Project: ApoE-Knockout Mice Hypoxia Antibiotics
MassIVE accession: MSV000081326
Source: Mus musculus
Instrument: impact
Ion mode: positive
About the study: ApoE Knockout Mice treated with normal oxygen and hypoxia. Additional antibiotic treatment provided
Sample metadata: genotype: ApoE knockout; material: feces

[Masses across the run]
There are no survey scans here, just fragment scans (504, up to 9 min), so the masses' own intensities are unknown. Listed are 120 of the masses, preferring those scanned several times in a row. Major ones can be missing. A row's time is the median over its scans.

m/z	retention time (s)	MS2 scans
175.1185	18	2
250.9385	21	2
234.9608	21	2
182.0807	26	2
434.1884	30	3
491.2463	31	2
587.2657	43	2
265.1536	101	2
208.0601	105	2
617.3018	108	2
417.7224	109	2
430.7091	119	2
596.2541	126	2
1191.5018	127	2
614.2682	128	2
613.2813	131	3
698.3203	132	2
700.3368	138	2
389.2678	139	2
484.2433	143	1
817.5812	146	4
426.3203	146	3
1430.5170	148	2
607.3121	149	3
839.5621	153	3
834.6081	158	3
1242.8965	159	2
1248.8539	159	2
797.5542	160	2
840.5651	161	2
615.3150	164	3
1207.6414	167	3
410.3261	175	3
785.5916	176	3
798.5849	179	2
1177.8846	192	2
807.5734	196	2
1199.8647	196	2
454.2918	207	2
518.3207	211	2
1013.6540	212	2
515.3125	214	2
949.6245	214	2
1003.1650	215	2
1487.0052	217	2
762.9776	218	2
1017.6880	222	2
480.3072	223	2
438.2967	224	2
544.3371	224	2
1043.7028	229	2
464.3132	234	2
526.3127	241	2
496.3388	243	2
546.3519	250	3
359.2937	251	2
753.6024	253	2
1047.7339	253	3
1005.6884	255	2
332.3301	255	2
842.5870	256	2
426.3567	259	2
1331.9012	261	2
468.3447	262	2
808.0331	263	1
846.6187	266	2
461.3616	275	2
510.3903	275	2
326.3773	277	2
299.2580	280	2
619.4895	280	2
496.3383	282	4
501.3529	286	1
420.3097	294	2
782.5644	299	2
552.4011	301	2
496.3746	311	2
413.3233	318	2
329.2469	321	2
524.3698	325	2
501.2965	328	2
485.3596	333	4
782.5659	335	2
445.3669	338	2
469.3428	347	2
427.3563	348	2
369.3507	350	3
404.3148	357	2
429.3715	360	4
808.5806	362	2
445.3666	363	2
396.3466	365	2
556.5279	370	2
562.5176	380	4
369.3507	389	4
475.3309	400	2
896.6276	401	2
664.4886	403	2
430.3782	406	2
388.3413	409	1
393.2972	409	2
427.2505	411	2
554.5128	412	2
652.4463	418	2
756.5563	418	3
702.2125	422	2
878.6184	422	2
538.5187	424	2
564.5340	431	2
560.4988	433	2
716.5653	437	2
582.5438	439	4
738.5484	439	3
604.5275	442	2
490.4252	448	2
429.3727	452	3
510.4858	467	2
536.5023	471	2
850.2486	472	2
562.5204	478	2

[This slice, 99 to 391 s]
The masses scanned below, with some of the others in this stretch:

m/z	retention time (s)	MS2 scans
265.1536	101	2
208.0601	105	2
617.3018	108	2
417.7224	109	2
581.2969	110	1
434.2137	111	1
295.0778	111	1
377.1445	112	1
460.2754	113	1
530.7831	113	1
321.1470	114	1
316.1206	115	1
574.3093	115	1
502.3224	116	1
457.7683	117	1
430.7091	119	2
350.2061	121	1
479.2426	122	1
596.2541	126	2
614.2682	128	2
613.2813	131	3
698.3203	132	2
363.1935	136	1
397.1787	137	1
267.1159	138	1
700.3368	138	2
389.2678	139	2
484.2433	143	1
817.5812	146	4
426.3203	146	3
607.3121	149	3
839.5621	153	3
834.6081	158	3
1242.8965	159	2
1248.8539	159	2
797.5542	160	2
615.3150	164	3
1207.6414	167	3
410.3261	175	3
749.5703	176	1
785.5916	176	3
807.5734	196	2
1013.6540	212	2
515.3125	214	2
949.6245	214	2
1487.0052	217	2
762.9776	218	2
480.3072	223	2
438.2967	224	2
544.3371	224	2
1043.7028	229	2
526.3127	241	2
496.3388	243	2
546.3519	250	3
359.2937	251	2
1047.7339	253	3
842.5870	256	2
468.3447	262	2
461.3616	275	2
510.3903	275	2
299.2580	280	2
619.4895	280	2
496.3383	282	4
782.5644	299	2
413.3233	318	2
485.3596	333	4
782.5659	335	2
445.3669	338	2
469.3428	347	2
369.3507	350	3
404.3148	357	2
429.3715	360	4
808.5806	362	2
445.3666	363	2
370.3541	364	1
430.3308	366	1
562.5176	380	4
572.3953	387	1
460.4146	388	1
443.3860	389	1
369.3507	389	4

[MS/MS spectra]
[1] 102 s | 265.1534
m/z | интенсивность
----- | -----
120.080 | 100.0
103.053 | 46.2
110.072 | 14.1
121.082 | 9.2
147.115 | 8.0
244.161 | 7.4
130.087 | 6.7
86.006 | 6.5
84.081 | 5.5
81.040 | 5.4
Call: Likely formula C14H20N2O3 ([M+H]+, ion C14H21N2O3+). Likely class: Carboxylic acids and derivatives.
Peak assignments: 84.081 C5H10N+ (C9H11NO3 lost); 103.053 C8H7+ (C6H14N2O3 lost); 120.080 C8H10N+ (C6H11NO3 lost)

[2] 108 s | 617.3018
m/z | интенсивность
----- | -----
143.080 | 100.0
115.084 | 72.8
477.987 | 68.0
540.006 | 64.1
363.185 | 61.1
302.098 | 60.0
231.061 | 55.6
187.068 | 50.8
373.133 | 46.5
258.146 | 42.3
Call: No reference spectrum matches. No confident formula. By mass alone: 143.080 C6H11N2O2+.

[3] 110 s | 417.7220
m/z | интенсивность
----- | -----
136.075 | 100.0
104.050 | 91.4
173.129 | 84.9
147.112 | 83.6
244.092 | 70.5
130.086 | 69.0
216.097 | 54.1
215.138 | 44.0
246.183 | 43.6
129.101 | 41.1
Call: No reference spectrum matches. No confident formula. By mass alone: 147.112 C6H15N2O2+, 136.075 C8H10NO+, 130.086 C6H12NO2+. Commonly read as 136.075 (tyrosine immonium), though other structures fit.

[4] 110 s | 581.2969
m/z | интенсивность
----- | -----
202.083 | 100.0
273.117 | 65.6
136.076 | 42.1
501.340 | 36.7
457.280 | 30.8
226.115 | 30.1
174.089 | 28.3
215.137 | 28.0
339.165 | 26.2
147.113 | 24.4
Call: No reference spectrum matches. No confident formula. Losses from the precursor: SO3 to 501.340.

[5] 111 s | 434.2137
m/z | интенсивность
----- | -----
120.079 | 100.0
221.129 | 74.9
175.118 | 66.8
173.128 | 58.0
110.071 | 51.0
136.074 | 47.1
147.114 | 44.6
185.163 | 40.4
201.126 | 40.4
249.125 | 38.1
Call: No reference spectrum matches. No confident formula. By mass alone: 173.128 C8H17N2O2+.

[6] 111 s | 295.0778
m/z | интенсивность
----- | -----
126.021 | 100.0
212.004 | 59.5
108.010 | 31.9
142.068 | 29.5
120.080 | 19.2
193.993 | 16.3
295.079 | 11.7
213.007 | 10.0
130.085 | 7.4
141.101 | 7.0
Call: Likely formula C10H18N2O4S2 ([M+H]+, ion C10H19N2O4S2+).
Peak assignments: 108.010 C2H6NO2S+ (C8H13NO2S lost); 120.080 C8H10N+; 126.021 C2H8NO3S+ (C8H11NOS lost); 130.085 C6H12NO2+ (C4H7NO2S2 lost); 141.101 C7H13N2O+ (C3H6O3S2 lost); 142.068 C7H12NS+ (C3H7NO4S lost); 193.993 C5H8NO3S2+ (C5H11NO lost); 212.004 C5H10NO4S2+ (C5H9N lost); 295.079 precursor
Ranked candidates for C10H18N2O4S2 [M+H]+: 50% CCC(C)C1=NC(C(=O)NCCS(=O)(=O)O)CS1; 50% other

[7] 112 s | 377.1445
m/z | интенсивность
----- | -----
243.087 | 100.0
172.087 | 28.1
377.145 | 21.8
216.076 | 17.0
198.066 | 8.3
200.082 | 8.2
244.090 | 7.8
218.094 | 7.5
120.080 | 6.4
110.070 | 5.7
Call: Likely Riboflavin, Cc1cc2nc3c(=O)[nH]c(=O)nc-3n(CC(O)C(O)C(O)CO)c2cc1C (C17H20N4O6, [M+H]+). Likely class: Pteridines and derivatives.
Peak assignments: 110.070 C5H8N3+; 120.080 C8H10N+; 172.087 C10H10N3+; 216.076 C11H10N3O2+ (C6H11NO4 lost); 243.087 C12H11N4O2+ (C5H10O4 lost); 377.145 precursor
Ranked candidates for C17H20N4O6 [M+H]+: 88% Riboflavin, Cc1cc2nc3c(=O)[nH]c(=O)nc-3n(CC(O)C(O)C(O)CO)c2cc1C; 12% other

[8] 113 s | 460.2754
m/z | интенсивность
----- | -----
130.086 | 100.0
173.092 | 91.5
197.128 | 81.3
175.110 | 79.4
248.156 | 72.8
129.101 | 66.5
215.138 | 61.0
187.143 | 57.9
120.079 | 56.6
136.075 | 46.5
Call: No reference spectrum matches. No confident formula. By mass alone: 136.075 C8H10NO+, 130.086 C6H12NO2+. Commonly read as 136.075 (tyrosine immonium), though other structures fit.

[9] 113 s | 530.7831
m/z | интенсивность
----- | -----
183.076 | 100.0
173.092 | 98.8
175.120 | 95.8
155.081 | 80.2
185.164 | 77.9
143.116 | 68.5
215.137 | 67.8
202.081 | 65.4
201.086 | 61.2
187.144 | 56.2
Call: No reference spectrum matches. No confident formula. By mass alone: 155.081 C7H11N2O2+.

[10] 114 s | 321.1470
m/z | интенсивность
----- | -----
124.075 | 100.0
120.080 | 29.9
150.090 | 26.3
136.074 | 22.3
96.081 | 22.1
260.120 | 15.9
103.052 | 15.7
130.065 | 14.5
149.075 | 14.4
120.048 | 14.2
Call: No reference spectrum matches. Candidate ion formulas, none certain: C16H22ClN4O+ 0.27. By mass alone: 130.065 C9H8N+, 120.080 C8H10N+. Commonly read as 120.080 (phenylalanine immonium), though other structures fit.

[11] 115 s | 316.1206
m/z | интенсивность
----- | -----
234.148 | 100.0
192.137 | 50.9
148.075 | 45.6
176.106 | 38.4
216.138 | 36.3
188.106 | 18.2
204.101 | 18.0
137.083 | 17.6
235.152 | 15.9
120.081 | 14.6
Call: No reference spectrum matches. Candidate ion formulas, none certain: C14H22NO5S+ 0.26. By mass alone: 120.081 C8H10N+.

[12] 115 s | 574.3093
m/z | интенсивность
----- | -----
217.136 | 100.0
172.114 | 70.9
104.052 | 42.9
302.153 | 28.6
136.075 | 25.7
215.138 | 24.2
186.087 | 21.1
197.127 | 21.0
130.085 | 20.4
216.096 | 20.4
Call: Best ion formula, uncertain: C25H44N5O10+. The call may need more than this one scan.
Peak assignments: 136.075 C8H10NO+; 186.087 C7H12N3O3+; 197.127 C10H17N2O2+; 215.138 C10H19N2O3+; 216.096 C8H14N3O4+

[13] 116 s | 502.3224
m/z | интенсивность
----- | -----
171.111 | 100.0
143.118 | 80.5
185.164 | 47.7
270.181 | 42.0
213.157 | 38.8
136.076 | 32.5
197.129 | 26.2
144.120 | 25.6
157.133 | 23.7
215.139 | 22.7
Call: Best ion formula, uncertain: C23H44N5O7+. A better scan would help confirm this.
Peak assignments: 136.076 C8H10NO+; 143.118 C7H15N2O+; 157.133 C8H17N2O+; 171.111 C8H15N2O2+; 185.164 C10H21N2O+

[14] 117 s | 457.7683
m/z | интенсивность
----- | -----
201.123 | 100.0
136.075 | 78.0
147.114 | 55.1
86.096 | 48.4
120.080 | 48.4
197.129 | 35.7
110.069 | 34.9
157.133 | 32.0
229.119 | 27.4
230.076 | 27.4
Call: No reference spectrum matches. No confident formula. By mass alone: 157.133 C8H17N2O+, 120.080 C8H10N+, 86.096 C5H12N+. Commonly read as 120.080 (phenylalanine immonium), 86.096 (leucine or isoleucine immonium), though other structures fit.

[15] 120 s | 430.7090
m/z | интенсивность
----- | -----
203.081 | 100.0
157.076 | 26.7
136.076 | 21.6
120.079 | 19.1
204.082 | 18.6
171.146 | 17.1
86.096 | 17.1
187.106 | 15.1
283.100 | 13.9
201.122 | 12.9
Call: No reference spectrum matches. No confident formula. By mass alone: 136.076 C8H10NO+, 86.096 C5H12N+. Commonly read as 136.076 (tyrosine immonium), 86.096 (leucine or isoleucine immonium), though other structures fit.

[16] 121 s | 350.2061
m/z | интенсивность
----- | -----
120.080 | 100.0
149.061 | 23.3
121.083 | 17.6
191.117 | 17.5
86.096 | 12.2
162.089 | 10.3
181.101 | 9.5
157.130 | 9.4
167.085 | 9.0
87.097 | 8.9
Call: Likely formula C18H27N3O4 ([M+H]+, ion C18H28N3O4+).
Peak assignments: 86.096 C5H12N+; 120.080 C8H10N+; 167.085 C13H11+; 181.101 C14H13+; 191.117 C11H15N2O+ (C7H13NO3 lost)

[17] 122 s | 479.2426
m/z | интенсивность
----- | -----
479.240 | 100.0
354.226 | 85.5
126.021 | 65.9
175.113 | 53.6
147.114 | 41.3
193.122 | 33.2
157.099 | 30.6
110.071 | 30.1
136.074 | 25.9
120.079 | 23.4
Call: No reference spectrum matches. No confident formula. By mass alone: 110.071 C5H8N3+. Commonly read as 110.071 (histidine immonium), though other structures fit.

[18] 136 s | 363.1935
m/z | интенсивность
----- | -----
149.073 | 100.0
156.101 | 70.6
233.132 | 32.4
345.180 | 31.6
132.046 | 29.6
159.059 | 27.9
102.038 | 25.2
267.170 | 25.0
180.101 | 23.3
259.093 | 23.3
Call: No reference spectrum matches. No confident formula.

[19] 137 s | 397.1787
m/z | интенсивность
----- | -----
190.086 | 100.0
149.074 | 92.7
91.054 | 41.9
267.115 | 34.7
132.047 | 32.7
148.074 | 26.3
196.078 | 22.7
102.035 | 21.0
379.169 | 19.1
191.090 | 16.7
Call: Likely formula C19H28N2O5S ([M+H]+, ion C19H29N2O5S+).
Peak assignments: 91.054 C7H7+; 132.047 C5H10NOS+; 148.074 C9H10NO+; 149.074 C5H13N2OS+; 190.086 C11H12NO2+; 196.078 C10H14NOS+; 267.115 C13H19N2O2S+ (C6H10O3 lost)
Ranked candidates for C19H28N2O5S [M+H]+: 21% CC(C)(CO)C(O)C(=O)NCCC(=O)NCCSC(=O)Cc1ccccc1 (in silico); 79% other

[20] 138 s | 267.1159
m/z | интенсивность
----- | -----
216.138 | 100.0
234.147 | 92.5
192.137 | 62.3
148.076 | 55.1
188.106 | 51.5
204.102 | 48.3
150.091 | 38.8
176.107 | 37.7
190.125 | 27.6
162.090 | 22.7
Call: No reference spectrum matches. No confident formula. By mass alone: 150.091 C9H12NO+.

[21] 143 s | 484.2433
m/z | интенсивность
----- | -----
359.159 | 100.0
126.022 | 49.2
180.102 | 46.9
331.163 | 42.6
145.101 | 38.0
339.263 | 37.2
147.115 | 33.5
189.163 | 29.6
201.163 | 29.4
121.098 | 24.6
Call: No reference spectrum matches. No confident formula. By mass alone: 145.101 C11H13+.

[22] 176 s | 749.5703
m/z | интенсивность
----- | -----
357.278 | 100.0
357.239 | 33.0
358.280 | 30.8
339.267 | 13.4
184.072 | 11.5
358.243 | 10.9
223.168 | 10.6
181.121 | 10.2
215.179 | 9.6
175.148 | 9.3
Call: Composition C48H77O6+; not identified further.
Peak assignments: 175.148 C13H19+; 181.121 C11H17O2+; 215.179 C16H23+; 223.168 C14H23O2+; 339.267 C24H35O+; 357.239 C23H33O3+; 357.278 C24H37O2+

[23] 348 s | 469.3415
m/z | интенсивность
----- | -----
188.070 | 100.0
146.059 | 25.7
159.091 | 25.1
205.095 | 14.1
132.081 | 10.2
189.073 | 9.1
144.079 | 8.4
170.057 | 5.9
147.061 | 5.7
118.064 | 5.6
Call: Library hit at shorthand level: FA 18:1 amide of tryptophan | C29H44N2O3 | [M+H]+. Double-bond position and branching are not determined. Compound class: N-acyl amide.
Peak assignments: 118.064 C8H8N+; 144.079 C10H10N+; 146.059 C9H8NO+; 159.091 C10H11N2+; 188.070 C11H10NO2+

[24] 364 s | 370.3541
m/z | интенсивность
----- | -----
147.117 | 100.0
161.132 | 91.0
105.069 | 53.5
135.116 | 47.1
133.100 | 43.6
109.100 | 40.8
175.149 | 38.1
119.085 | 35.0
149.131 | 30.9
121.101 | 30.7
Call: Tentatively Cholesterol, CC(C)CCCC(C)C1CCC2C3CC=C4CC(O)CCC4(C)C3CCC12C or a related isomer (C27H46O, [M+H-H2O]+). Likely class: Steroids and steroid derivatives. What was isolated is the M+1 isotope of that ion.

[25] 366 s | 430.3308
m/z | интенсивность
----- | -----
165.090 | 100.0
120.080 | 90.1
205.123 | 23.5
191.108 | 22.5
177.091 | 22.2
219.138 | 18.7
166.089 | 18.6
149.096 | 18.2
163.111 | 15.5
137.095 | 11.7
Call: Composition C27H44NO3+; not identified further.
Peak assignments: 120.080 C8H10N+; 137.095 C9H13O+; 149.096 C10H13O+; 163.111 C11H15O+; 165.090 C10H13O2+; 177.091 C11H13O2+; 219.138 C14H19O2+

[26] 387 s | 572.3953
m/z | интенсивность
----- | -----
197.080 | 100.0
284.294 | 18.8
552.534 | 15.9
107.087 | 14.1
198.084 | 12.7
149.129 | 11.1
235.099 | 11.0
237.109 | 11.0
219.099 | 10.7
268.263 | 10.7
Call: Best ion formula, uncertain: C34H54NO6+. A better scan would help confirm this.
Peak assignments: 197.080 C10H13O4+; 235.099 C16H13NO+•; 268.263 C17H34NO+; 284.294 C18H38NO+

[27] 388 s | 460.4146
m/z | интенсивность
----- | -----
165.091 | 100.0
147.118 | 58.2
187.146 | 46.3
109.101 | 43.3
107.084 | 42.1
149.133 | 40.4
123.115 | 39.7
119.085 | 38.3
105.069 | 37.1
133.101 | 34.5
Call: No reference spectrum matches. No confident formula. By mass alone: 133.101 C10H13+, 119.085 C9H11+, 107.084 C8H11+, 105.069 C8H9+.

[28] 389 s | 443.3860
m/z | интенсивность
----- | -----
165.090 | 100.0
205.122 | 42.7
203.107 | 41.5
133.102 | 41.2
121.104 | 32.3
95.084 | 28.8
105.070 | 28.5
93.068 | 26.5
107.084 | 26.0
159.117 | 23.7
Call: Best ion formula, uncertain: C30H51O2+.
Peak assignments: 95.084 C7H11+; 105.070 C8H9+; 159.117 C12H15+; 165.090 C10H13O2+; 205.122 C13H17O2+
Ranked candidates: 28% Protopanaxadiol, CC(C)=CCCC(C)(O)C1CCC2(C)C1C(O)CC1C3(C)CCC(O)C(C)(C)C3CCC12C as [M+H-H2O]+; 3% Betulin, C=C(C)C1CCC2(CO)CCC3(C)C(CCC4C5(C)CCC(O)C(C)(C)C5CCC43C)C12 as [M+H]+; 69% other

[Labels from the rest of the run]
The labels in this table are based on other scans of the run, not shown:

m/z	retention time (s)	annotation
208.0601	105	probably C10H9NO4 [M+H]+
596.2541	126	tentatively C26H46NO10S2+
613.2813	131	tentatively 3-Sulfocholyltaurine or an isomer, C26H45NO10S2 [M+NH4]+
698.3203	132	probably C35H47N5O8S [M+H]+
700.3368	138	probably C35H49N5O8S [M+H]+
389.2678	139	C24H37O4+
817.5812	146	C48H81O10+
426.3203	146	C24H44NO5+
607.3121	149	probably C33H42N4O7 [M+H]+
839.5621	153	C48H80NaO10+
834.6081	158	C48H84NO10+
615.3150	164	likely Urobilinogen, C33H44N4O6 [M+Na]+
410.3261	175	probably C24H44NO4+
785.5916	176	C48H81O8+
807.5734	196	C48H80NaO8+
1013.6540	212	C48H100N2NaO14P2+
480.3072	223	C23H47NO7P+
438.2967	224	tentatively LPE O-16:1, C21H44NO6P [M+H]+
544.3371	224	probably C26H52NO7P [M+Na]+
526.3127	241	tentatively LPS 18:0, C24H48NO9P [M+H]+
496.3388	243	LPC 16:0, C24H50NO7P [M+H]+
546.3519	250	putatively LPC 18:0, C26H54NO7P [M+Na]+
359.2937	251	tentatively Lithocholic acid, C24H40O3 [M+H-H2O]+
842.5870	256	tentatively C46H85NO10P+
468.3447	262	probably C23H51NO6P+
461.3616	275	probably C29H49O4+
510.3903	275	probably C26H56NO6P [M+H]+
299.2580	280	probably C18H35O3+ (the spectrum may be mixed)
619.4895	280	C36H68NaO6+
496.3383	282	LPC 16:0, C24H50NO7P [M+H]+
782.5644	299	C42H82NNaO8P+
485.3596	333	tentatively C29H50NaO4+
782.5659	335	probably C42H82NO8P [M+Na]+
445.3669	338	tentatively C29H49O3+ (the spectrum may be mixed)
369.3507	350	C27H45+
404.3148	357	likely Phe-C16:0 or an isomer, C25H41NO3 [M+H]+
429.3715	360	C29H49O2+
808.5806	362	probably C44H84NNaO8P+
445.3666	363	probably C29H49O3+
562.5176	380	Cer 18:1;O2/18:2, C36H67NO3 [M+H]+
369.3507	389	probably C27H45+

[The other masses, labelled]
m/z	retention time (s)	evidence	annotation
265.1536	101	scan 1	probably C14H20N2O3 [M+H]+
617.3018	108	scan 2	no label
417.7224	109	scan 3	no label
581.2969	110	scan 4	no label
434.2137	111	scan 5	no label
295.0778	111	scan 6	probably C10H18N2O4S2 [M+H]+
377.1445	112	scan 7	likely Riboflavin, C17H20N4O6 [M+H]+
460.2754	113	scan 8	no label
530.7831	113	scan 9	no label
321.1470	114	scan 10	no label
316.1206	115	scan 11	no label
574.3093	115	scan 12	tentatively C25H44N5O10+
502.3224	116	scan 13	tentatively C23H44N5O7+
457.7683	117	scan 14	no label
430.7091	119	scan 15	no label
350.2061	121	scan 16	probably C18H27N3O4 [M+H]+
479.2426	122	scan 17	no label
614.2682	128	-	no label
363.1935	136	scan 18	no label
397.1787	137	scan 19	probably C19H28N2O5S [M+H]+
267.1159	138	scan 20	no label
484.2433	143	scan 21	no label
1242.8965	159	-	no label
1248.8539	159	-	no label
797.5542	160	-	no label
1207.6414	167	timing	probably [2M+Na]+ of the molecule that gives 615.3150 (likely Urobilinogen)
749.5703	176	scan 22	C48H77O6+
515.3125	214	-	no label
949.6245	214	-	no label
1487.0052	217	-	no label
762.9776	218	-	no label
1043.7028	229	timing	probably [2M+H]+ of the molecule that gives 544.3371 (C26H52NO7P)
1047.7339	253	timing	probably [2M+H]+ of the molecule that gives 546.3519 (putatively LPC 18:0)
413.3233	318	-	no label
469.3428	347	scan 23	putatively FA 18:1 amide of tryptophan, C29H44N2O3 [M+H]+
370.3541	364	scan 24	perhaps an isotope peak of C27H45+
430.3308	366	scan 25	C27H44NO3+
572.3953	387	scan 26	tentatively C34H54NO6+
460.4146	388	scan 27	no label
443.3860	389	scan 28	tentatively C30H51O2+

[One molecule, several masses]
- At 164 s, 2 masses probably come from one molecule, likely Urobilinogen (C33H44N4O6): 615.3150 [M+Na]+ and 1207.6414 [2M+Na]+.
- At 224 s, 2 masses probably come from one molecule, C26H52NO7P: 544.3371 [M+Na]+ and 1043.7028 [2M+H]+.
- At 250 s, 2 masses probably come from one molecule, putatively LPC 18:0 (C26H54NO7P): 546.3519 [M+Na]+ and 1047.7339 [2M+H]+.